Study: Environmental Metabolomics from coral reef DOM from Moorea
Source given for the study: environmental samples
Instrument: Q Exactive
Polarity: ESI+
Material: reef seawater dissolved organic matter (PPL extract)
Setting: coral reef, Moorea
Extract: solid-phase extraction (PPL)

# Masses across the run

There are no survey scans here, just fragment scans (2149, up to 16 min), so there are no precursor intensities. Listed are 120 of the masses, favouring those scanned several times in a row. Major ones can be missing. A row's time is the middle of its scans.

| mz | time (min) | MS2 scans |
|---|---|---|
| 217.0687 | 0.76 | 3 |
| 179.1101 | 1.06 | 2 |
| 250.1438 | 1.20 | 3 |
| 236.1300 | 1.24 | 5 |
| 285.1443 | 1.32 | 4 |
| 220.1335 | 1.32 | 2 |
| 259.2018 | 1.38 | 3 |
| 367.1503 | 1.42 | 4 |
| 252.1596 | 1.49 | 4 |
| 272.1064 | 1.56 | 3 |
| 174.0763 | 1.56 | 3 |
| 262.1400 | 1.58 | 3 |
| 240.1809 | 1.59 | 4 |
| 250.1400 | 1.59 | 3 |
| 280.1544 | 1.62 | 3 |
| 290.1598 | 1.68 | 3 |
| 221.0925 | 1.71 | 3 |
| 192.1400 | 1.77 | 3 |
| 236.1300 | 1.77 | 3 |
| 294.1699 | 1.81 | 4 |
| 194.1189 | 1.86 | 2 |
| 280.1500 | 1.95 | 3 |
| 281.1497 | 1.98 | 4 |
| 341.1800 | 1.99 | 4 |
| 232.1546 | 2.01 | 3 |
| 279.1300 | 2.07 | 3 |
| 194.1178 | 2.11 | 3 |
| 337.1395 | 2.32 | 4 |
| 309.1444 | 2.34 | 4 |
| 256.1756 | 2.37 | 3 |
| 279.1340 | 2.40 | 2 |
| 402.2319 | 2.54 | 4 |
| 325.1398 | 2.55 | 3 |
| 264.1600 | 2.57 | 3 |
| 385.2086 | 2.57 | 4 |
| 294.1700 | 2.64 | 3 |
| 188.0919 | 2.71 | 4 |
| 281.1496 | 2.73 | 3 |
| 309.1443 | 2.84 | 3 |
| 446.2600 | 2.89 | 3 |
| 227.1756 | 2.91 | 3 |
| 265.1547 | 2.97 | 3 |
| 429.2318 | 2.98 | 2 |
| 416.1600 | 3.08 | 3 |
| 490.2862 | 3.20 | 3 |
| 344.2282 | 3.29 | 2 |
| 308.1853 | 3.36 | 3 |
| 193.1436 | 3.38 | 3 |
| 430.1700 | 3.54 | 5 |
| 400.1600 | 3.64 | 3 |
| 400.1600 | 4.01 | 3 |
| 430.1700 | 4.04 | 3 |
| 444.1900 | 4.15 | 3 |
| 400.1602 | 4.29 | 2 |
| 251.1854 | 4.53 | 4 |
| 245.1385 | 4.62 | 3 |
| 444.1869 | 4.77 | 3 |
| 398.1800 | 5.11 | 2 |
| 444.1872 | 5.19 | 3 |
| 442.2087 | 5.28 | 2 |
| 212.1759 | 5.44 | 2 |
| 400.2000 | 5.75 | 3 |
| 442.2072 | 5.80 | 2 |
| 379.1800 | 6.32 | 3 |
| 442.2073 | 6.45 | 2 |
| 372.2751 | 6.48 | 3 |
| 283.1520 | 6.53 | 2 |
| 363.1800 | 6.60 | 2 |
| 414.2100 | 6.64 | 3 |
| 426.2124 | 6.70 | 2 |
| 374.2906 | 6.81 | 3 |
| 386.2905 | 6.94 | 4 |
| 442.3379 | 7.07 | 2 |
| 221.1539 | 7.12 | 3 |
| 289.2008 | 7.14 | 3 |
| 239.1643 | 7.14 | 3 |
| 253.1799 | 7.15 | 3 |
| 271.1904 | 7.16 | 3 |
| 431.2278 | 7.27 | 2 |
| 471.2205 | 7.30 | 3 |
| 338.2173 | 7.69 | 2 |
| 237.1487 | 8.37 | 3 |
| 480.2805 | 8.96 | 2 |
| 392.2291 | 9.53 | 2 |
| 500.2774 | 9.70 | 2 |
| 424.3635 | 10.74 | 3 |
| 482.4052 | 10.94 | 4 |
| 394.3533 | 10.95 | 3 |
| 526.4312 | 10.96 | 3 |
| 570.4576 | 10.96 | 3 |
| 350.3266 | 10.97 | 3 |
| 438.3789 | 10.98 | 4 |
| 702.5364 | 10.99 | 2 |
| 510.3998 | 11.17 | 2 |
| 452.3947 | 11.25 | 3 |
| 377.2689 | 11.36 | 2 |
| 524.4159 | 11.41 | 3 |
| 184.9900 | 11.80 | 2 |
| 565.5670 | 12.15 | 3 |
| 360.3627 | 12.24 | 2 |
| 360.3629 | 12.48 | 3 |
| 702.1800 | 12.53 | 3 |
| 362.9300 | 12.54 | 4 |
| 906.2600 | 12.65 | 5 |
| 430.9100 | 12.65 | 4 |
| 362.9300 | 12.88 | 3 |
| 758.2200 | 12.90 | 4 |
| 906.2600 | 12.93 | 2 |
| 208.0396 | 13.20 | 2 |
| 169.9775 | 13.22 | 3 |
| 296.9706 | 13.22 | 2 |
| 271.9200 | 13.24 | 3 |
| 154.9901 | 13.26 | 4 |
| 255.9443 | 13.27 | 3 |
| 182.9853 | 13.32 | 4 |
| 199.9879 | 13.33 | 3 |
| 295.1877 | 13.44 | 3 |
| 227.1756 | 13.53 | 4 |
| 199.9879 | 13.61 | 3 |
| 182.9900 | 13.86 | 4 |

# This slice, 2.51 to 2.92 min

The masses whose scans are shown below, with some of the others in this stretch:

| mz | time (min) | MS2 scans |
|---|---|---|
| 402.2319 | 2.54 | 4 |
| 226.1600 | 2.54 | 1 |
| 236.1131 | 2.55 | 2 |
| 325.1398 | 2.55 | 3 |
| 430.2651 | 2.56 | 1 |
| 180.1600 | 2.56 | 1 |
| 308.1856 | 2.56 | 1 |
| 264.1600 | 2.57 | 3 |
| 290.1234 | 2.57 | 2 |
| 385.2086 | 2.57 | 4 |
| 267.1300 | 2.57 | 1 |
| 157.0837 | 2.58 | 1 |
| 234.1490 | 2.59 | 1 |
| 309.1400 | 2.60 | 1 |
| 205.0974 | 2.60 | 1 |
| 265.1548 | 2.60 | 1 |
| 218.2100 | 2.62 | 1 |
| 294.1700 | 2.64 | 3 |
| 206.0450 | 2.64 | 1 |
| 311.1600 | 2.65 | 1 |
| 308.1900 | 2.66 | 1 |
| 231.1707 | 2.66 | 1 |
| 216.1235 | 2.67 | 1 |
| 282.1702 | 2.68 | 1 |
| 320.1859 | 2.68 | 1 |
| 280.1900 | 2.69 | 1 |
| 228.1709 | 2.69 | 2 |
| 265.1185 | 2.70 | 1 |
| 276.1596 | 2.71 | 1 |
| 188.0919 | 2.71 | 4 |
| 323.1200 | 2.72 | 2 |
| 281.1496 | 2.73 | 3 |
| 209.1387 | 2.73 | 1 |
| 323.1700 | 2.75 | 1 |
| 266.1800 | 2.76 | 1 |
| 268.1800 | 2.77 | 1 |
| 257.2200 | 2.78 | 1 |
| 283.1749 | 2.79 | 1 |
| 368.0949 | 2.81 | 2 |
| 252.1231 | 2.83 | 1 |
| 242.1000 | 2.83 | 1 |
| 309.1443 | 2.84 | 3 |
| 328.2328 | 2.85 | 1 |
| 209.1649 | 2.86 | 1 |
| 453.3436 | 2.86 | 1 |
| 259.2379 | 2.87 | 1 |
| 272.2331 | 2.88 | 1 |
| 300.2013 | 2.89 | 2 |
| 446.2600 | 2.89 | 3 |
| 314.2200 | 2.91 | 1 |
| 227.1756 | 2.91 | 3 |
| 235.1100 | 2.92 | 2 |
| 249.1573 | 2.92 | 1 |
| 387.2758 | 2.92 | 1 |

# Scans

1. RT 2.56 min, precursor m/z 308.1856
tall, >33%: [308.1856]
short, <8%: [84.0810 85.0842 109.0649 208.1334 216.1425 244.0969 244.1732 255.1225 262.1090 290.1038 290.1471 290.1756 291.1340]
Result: Ion formula probably C17H26NO4+. This scan alone may not settle the call.

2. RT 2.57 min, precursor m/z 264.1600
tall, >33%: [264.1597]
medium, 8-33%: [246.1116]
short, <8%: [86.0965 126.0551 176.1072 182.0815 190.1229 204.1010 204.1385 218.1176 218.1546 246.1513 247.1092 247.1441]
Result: The ion is C15H22NO3+.
Fragment ions: 86.0965 C5H12N+; 126.0551 C6H8NO2+; 176.1072 C11H14NO+ (C4H8O2 lost); 182.0815 C9H12NO3+ (C6H10 lost); 190.1229 C12H16NO+ (C3H6O2 lost); 204.1385 C13H18NO+ (C2H4O2 lost); 218.1176 C13H16NO2+ (C2H6O lost); 218.1546 C14H20NO+ (CH2O2 lost); 264.1597 C15H22NO3+ precursor

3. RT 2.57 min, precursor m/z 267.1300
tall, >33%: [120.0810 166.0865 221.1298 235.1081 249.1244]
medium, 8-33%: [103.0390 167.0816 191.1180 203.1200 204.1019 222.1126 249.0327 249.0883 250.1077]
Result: Fragments with one fitting formula: 103.0390 C4H7O3+. No confident formula. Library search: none.

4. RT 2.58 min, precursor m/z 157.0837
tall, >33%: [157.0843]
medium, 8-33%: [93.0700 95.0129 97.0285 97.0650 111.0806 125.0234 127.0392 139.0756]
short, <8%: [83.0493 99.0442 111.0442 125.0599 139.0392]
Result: Fragments with one fitting formula: 111.0442 C6H7O2+, 99.0442 C5H7O2+, 97.0285 C5H5O2+, 83.0493 C5H7O+. No confident formula. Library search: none.

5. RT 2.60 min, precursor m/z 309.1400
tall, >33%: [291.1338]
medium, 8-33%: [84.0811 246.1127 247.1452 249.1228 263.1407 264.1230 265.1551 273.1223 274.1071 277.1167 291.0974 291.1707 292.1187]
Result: Likely metal adduct ion.

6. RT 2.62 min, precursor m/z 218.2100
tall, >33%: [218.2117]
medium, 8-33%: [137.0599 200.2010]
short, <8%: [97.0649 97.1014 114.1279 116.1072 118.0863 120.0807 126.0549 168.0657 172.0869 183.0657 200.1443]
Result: Fragments with one fitting formula: 118.0863 C5H12NO2+, 116.1072 C6H14NO+, 114.1279 C7H16N+. No confident formula. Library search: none.

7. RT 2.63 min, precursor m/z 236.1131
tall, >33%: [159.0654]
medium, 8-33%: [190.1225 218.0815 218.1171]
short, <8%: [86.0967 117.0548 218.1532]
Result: [M+NH4]+ of C9H14O6, probably triacetin, CC(=O)OCC(COC(C)=O)OC(C)=O.
Fragment ions: 117.0548 C5H9O3+; 159.0654 C7H11O4+ (C2H7NO2 lost)
Candidates for C9H14O6 [M+NH4]+, with the chance of each: triacetin, CC(=O)OCC(COC(C)=O)OC(C)=O: 80%; 1,1-diacetyloxypropan-2-yl acetate, CC(=O)OC(C)C(OC(C)=O)OC(C)=O: 4%; other: 16%

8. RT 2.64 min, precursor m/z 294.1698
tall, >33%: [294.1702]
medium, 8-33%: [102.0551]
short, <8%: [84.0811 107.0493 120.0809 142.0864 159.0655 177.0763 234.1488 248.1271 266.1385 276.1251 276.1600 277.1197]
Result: Ion formula probably C16H24NO4+.
Fragment ions: 84.0811 C5H10N+; 102.0551 C4H8NO2+; 107.0493 C7H7O+; 120.0809 C8H10N+; 142.0864 C7H12NO2+; 159.0655 C7H11O4+; 234.1488 C14H20NO2+ (C2H4O2 lost); 266.1385 C14H20NO4+ (C2H4 lost); 276.1600 C16H22NO3+ (H2O lost); 294.1702 C16H24NO4+ precursor

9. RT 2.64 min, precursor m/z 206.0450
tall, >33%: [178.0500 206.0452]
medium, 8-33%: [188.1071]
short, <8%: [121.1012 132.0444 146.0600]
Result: [M+H]+ of C10H7NO4; best candidate, uncertain: xanthurenic acid, O=C(O)c1cc(O)c2cccc(O)c2n1.
Fragment ions: 132.0444 C8H6NO+ (C2H2O3 lost); 178.0500 C9H8NO3+ (CO lost); 206.0452 C10H8NO4+ precursor
Candidates for C10H7NO4 [M+H]+, with the chance of each: xanthurenic acid, O=C(O)c1cc(O)c2cccc(O)c2n1: 57%; 6-hydroxykynurenic acid, O=C(O)c1cc(=O)c2cc(O)ccc2[nH]1: 5%; other: 38%

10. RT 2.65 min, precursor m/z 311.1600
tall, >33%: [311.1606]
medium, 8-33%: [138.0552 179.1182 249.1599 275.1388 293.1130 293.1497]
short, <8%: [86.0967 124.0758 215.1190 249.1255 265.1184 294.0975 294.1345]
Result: Ion formula probably C15H23N2O5+.
Fragment ions: 86.0967 C5H12N+; 124.0758 C7H10NO+; 138.0552 C7H8NO2+; 179.1182 C10H15N2O+; 215.1190 C13H15N2O+; 249.1599 C14H21N2O2+ (CH2O3 lost); 265.1184 C13H17N2O4+ (C2H6O lost); 275.1388 C15H19N2O3+ (2 H2O lost); 293.1497 C15H21N2O4+ (H2O lost); 294.1345 C15H20NO5+ (NH3 lost); 311.1606 C15H23N2O5+ precursor

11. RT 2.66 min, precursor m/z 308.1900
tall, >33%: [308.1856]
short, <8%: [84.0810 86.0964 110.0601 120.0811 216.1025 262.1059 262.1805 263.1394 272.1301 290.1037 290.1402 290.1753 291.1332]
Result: Fragments with one fitting formula: 120.0811 C8H10N+, 86.0964 C5H12N+, 84.0810 C5H10N+. No confident formula. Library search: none.

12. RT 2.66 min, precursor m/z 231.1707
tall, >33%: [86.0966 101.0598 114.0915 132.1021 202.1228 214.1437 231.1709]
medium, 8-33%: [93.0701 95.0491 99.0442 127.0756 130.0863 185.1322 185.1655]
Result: C11H23N2O3+; most likely C11H22N2O3 as [M+H]+. No structure assigned.
Fragment ions: 86.0966 C5H12N+; 93.0701 C7H9+; 95.0491 C6H7O+; 99.0442 C5H7O2+; 101.0598 C5H9O2+; 114.0915 C6H12NO+; 127.0756 C7H11O2+; 130.0863 C6H12NO2+; 132.1021 C6H14NO2+ (C5H9NO lost); 185.1655 C10H21N2O+ (CH2O2 lost); 214.1437 C11H20NO3+ (NH3 lost); 231.1709 C11H23N2O3+ precursor

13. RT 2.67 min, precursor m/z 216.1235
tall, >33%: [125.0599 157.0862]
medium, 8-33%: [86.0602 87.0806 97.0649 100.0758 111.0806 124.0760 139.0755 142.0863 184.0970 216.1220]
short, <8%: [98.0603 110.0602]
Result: The ion is C10H18NO4+.
Fragment ions: 86.0602 C4H8NO+; 87.0806 C5H11O+; 97.0649 C6H9O+; 98.0603 C5H8NO+; 100.0758 C5H10NO+; 110.0602 C6H8NO+; 111.0806 C7H11O+; 124.0760 C7H10NO+ (C3H8O3 lost); 125.0599 C7H9O2+ (C3H9NO2 lost); 139.0755 C8H11O2+ (C2H7NO2 lost); 142.0863 C7H12NO2+ (C3H6O2 lost); 157.0862 C8H13O3+ (C2H5NO lost); 184.0970 C9H14NO3+ (CH4O lost); 216.1220 C10H18NO4+ precursor

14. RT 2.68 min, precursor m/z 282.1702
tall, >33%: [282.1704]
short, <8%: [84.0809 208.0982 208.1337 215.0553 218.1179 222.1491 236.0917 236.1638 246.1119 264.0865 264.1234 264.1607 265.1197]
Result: C15H24NO4+; most likely C15H23NO4 as [M+H]+. No structure assigned.

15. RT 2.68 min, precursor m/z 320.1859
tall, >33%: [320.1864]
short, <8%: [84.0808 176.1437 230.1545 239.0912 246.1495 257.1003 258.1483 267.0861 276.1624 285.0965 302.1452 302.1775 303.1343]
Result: Ion formula probably C18H26NO4+.

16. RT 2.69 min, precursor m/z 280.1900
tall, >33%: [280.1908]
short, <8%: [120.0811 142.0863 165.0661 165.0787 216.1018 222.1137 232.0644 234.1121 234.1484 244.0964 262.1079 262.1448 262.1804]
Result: Ion formula probably C16H26NO3+. This scan alone may not settle the call.

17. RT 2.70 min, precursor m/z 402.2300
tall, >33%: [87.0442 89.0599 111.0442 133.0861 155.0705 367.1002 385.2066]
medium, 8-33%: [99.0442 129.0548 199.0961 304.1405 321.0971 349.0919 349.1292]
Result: Fragments with one fitting formula: 155.0705 C8H11O3+, 133.0861 C6H13O3+, 129.0548 C6H9O3+, 111.0442 C6H7O2+, 99.0442 C5H7O2+, 89.0599 C4H9O2+, 87.0442 C4H7O2+. Candidate ion formulas, none certain: C20H36NO5S+ 0.38. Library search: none.

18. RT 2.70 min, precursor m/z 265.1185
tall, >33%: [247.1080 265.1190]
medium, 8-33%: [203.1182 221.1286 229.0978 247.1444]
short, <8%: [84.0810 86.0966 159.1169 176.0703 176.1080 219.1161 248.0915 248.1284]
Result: The ion is C13H17N2O4+.
Fragment ions: 84.0810 C5H10N+; 86.0966 C5H12N+; 159.1169 C12H15+; 176.0703 C10H10NO2+ (C3H7NO2 lost); 176.1080 C11H14NO+ (C2H3NO3 lost); 203.1182 C12H15N2O+ (CH2O3 lost); 221.1286 C12H17N2O2+ (CO2 lost); 229.0978 C13H13N2O2+ (2 H2O lost); 247.1080 C13H15N2O3+ (H2O lost); 248.0915 C13H14NO4+ (NH3 lost); 265.1190 C13H17N2O4+ precursor

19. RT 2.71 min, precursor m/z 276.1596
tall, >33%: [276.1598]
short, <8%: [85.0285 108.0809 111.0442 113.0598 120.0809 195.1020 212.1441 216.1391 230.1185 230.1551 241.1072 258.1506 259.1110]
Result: The ion is C16H22NO3+.
Fragment ions: 85.0285 C4H5O2+; 108.0809 C7H10N+; 111.0442 C6H7O2+; 113.0598 C6H9O2+; 120.0809 C8H10N+; 195.1020 C11H15O3+ (C5H7N lost); 212.1441 C15H18N+ (CH2O2 + H2O lost); 216.1391 C14H18NO+ (C2H4O2 lost); 230.1185 C14H16NO2+ (C2H6O lost); 230.1551 C15H20NO+ (CH2O2 lost); 276.1598 C16H22NO3+ precursor
Candidates for C16H21NO3 [M+H]+, with the chance of each: Annotine, CC12CC34C5CCCN3CC=CC4(O)C1CC5OC2=O: 11%; O=C1CC2=C(CCCN3CCC4=CCC(O)CC423)CO1: 6%; Annotinine, CC1CC23C4CCCN2CC2OC2C13C1CC4OC1=O: 5%; CCCC12C3CCCN1C=CC(=O)C2C1CC3OC1=O: 5%; other: 73%

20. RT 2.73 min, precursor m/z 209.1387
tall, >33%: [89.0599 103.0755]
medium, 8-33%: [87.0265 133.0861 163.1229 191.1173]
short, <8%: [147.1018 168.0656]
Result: C9H21O5+; most likely C9H20O5 as [M+H]+. No structure assigned.
Fragment ions: 89.0599 C4H9O2+; 103.0755 C5H11O2+; 133.0861 C6H13O3+ (C3H8O2 lost); 147.1018 C7H15O3+ (C2H6O2 lost)
Candidates for C9H20O5 [M+H]+, with the chance of each: COCCOCCOCCOCCO: 44%; other: 56%

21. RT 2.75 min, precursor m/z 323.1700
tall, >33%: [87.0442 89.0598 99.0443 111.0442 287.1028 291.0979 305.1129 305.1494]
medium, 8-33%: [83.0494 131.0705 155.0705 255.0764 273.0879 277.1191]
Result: Fragments with one fitting formula: 131.0705 C6H11O3+, 111.0442 C6H7O2+, 99.0443 C5H7O2+, 89.0598 C4H9O2+, 87.0442 C4H7O2+, 83.0494 C5H7O+. No confident formula. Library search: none.

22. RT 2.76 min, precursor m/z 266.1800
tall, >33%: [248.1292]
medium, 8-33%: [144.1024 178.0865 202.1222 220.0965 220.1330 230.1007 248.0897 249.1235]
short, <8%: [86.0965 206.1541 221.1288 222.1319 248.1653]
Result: Fragments with one fitting formula: 86.0965 C5H12N+. No confident formula. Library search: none.

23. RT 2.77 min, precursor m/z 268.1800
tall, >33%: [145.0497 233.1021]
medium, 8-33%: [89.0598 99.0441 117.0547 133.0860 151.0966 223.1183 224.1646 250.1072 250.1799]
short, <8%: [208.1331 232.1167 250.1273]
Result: Fragments with one fitting formula: 89.0598 C4H9O2+. No confident formula. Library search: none.

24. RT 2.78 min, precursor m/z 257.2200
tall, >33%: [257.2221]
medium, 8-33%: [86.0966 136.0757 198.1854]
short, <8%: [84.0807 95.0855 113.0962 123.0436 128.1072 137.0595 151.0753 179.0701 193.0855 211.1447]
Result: Ion formula probably C14H29N2O2+.
Fragment ions: 84.0807 C5H10N+; 86.0966 C5H12N+; 95.0855 C7H11+; 113.0962 C7H13O+; 123.0436 C7H7O2+; 128.1072 C7H14NO+; 136.0757 C8H10NO+; 137.0595 C8H9O2+; 198.1854 C12H24NO+ (C2H5NO lost); 257.2221 C14H29N2O2+ precursor

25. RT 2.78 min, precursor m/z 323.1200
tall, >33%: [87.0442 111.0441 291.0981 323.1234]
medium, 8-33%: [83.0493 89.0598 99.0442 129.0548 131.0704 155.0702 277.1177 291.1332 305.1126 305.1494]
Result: Fragments with one fitting formula: 155.0702 C8H11O3+, 131.0704 C6H11O3+, 129.0548 C6H9O3+, 111.0441 C6H7O2+, 99.0442 C5H7O2+, 89.0598 C4H9O2+, 87.0442 C4H7O2+, 83.0493 C5H7O+. No confident formula. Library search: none.

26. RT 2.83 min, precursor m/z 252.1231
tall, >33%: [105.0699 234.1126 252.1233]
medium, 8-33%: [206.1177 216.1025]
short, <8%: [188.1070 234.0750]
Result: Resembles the [M+H]+ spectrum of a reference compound (CC(O)C(NCCc1ccccc1)C(=O)O, m/z 224.1281); the precursor differs by +CO. So [M+H]+ of C13H17NO4. The link is tentative.
Fragment ions: 105.0699 C8H9+; 188.1070 C12H14NO+ (CH2O2 + H2O lost); 206.1177 C12H16NO2+ (CH2O2 lost); 216.1025 C13H14NO2+ (2 H2O lost); 234.1126 C13H16NO3+ (H2O lost); 252.1233 C13H18NO4+ precursor

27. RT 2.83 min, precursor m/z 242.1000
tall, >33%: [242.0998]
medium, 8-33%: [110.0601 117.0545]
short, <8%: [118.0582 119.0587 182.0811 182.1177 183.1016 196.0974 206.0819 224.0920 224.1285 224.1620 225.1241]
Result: Ion formula probably C9H17NNaO5+. This scan alone may not settle the call.
Fragment ions: 110.0601 C6H8NO+; 117.0545 C5H9O3+; 182.0811 C9H12NO3+; 242.0998 C9H17NNaO5+ precursor

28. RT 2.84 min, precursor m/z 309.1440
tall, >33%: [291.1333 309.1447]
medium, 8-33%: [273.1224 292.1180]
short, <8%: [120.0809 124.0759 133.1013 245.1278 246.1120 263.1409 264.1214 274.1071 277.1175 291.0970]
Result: The ion is C15H21N2O5+.
Fragment ions: 120.0809 C8H10N+; 124.0759 C7H10NO+; 133.1013 C10H13+; 245.1278 C14H17N2O2+ (CH2O2 + H2O lost); 246.1120 C14H16NO3+ (CH5NO2 lost); 274.1071 C15H16NO4+ (H2O + NH3 lost); 277.1175 C14H17N2O4+ (CH4O lost); 291.1333 C15H19N2O4+ (H2O lost); 292.1180 C15H18NO5+ (NH3 lost); 309.1447 C15H21N2O5+ precursor

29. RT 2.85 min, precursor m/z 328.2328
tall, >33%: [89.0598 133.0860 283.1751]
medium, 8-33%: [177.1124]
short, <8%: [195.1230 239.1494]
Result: [M+NH4]+ of C14H30O7; best candidate, uncertain: CCOCCOCCOCCOCCOCCOCCO.
Fragment ions: 89.0598 C4H9O2+; 133.0860 C6H13O3+; 177.1124 C8H17O4+; 195.1230 C8H19O5+; 239.1494 C10H23O6+ (C4H11NO lost); 283.1751 C12H27O7+ (C2H7N lost)
Candidates for C14H30O7 [M+NH4]+, with the chance of each: CCOCCOCCOCCOCCOCCOCCO: 63%; other: 37%

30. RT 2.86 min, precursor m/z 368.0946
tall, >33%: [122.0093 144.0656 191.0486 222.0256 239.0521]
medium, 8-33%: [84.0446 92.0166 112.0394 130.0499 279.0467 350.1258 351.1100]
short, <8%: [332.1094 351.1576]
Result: C12H22N3O6S2+; most likely C12H21N3O6S2 as [M+H]+. No structure assigned.
Fragment ions: 84.0446 C4H6NO+; 92.0166 C2H6NOS+; 112.0394 C5H6NO2+; 130.0499 C5H8NO3+; 144.0656 C6H10NO3+; 191.0486 C6H11N2O3S+; 222.0256 C7H12NO3S2+; 239.0521 C7H15N2O3S2+; 279.0467 C9H15N2O4S2+ (C3H7NO2 lost)

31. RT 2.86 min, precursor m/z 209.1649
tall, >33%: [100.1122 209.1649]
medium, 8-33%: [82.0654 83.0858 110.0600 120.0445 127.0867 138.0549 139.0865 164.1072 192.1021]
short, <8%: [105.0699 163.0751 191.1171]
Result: The ion is C12H21N2O+.
Fragment ions: 82.0654 C5H8N+; 83.0858 C6H11+; 100.1122 C6H14N+; 105.0699 C8H9+; 110.0600 C6H8NO+ (C6H13N lost); 127.0867 C6H11N2O+ (C6H10 lost); 139.0865 C7H11N2O+ (C5H10 lost); 164.1072 C10H14NO+ (C2H7N lost); 209.1649 C12H21N2O+ precursor

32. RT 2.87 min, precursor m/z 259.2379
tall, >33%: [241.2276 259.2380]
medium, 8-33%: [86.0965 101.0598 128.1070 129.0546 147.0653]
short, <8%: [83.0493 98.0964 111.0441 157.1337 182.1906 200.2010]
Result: C14H31N2O2+; most likely C14H30N2O2 as [M+H]+. No structure assigned.
Fragment ions: 83.0493 C5H7O+; 86.0965 C5H12N+; 98.0964 C6H12N+; 101.0598 C5H9O2+; 111.0441 C6H7O2+; 128.1070 C7H14NO+; 157.1337 C8H17N2O+; 182.1906 C12H24N+ (C2H7NO2 lost); 200.2010 C12H26NO+ (C2H5NO lost); 241.2276 C14H29N2O+ (H2O lost); 259.2380 C14H31N2O2+ precursor

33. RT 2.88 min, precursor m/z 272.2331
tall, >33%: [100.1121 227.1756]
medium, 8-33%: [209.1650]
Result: Neutral losses: C2H7N to 227.1756. Candidate ion formulas, none certain: C14H30N3O2+ 0.71. If right, neutral C14H29N3O2, [M+H]+. Under C14H30N3O2+: fragments: 227.1756 C12H23N2O2+, 209.1650 C12H21N2O+, 100.1121 C6H14N+. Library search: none.

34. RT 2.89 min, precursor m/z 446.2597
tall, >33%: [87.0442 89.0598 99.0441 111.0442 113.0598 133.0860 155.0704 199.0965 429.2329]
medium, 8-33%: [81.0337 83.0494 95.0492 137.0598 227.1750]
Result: C18H40NO11+; most likely C18H36O11 as [M+NH4]+. No structure assigned. Class: Organooxygen compounds.
Fragment ions: 81.0337 C5H5O+; 83.0494 C5H7O+; 87.0442 C4H7O2+; 89.0598 C4H9O2+; 95.0492 C6H7O+; 99.0441 C5H7O2+; 111.0442 C6H7O2+; 113.0598 C6H9O2+; 133.0860 C6H13O3+; 137.0598 C8H9O2+; 155.0704 C8H11O3+; 199.0965 C10H15O4+; 429.2329 C18H37O11+ (NH3 lost)

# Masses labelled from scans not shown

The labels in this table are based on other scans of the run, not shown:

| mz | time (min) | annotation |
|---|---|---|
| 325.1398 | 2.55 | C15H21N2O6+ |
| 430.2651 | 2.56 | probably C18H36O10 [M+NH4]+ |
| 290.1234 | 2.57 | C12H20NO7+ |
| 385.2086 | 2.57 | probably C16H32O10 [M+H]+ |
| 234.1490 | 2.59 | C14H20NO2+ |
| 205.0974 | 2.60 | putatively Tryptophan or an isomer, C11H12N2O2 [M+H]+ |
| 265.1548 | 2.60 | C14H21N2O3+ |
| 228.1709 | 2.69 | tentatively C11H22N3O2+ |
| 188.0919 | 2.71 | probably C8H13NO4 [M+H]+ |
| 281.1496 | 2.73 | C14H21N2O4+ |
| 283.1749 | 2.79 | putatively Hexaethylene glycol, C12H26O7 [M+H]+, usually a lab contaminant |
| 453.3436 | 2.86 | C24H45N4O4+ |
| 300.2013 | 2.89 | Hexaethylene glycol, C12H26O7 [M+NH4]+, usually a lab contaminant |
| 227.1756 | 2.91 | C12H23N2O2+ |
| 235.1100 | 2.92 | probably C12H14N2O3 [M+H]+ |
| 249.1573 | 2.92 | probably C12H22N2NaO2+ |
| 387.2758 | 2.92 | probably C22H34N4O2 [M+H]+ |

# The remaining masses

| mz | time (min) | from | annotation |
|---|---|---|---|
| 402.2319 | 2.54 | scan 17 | not assigned |
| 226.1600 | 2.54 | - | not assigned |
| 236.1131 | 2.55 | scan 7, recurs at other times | likely triacetin, C9H14O6 [M+NH4]+ (perhaps background, or a peak's tail) |
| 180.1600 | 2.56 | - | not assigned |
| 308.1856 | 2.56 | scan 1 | tentatively C17H26NO4+ |
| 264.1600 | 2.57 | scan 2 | C15H22NO3+ |
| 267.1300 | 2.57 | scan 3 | not assigned |
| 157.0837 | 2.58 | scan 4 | not assigned |
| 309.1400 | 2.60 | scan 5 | probably a metal adduct ion |
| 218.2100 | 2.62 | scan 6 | not assigned |
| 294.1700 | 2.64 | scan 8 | tentatively C16H24NO4+ |
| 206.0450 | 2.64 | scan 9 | tentatively xanthurenic acid, C10H7NO4 [M+H]+ |
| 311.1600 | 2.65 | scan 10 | tentatively C15H23N2O5+ |
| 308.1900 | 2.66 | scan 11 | not assigned |
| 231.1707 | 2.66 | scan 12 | probably C11H22N2O3 [M+H]+ |
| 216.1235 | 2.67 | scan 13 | C10H18NO4+ |
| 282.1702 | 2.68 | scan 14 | probably C15H23NO4 [M+H]+ |
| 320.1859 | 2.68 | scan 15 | tentatively C18H26NO4+ |
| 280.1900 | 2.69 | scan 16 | tentatively C16H26NO3+ |
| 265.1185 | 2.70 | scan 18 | C13H17N2O4+ |
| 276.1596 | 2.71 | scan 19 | C16H22NO3+ |
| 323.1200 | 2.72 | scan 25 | not assigned |
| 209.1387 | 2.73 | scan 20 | probably C9H20O5 [M+H]+ |
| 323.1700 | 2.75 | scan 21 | not assigned |
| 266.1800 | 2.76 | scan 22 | not assigned |
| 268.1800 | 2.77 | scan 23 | not assigned |
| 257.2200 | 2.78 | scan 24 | tentatively C14H29N2O2+ |
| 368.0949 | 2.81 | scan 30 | probably C12H21N3O6S2 [M+H]+ |
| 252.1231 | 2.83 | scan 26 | probably C13H17NO4 [M+H]+ |
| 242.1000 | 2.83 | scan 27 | tentatively C9H17NNaO5+ |
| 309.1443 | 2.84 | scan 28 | C15H21N2O5+ |
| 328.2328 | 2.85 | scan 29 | tentatively CCOCCOCCOCCOCCOCCOCCO, C14H30O7 [M+NH4]+, usually a lab contaminant |
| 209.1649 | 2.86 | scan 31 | C12H21N2O+ |
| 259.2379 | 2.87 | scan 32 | probably C14H30N2O2 [M+H]+ |
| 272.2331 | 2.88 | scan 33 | not assigned |
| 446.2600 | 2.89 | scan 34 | probably C18H36O11 [M+NH4]+ |
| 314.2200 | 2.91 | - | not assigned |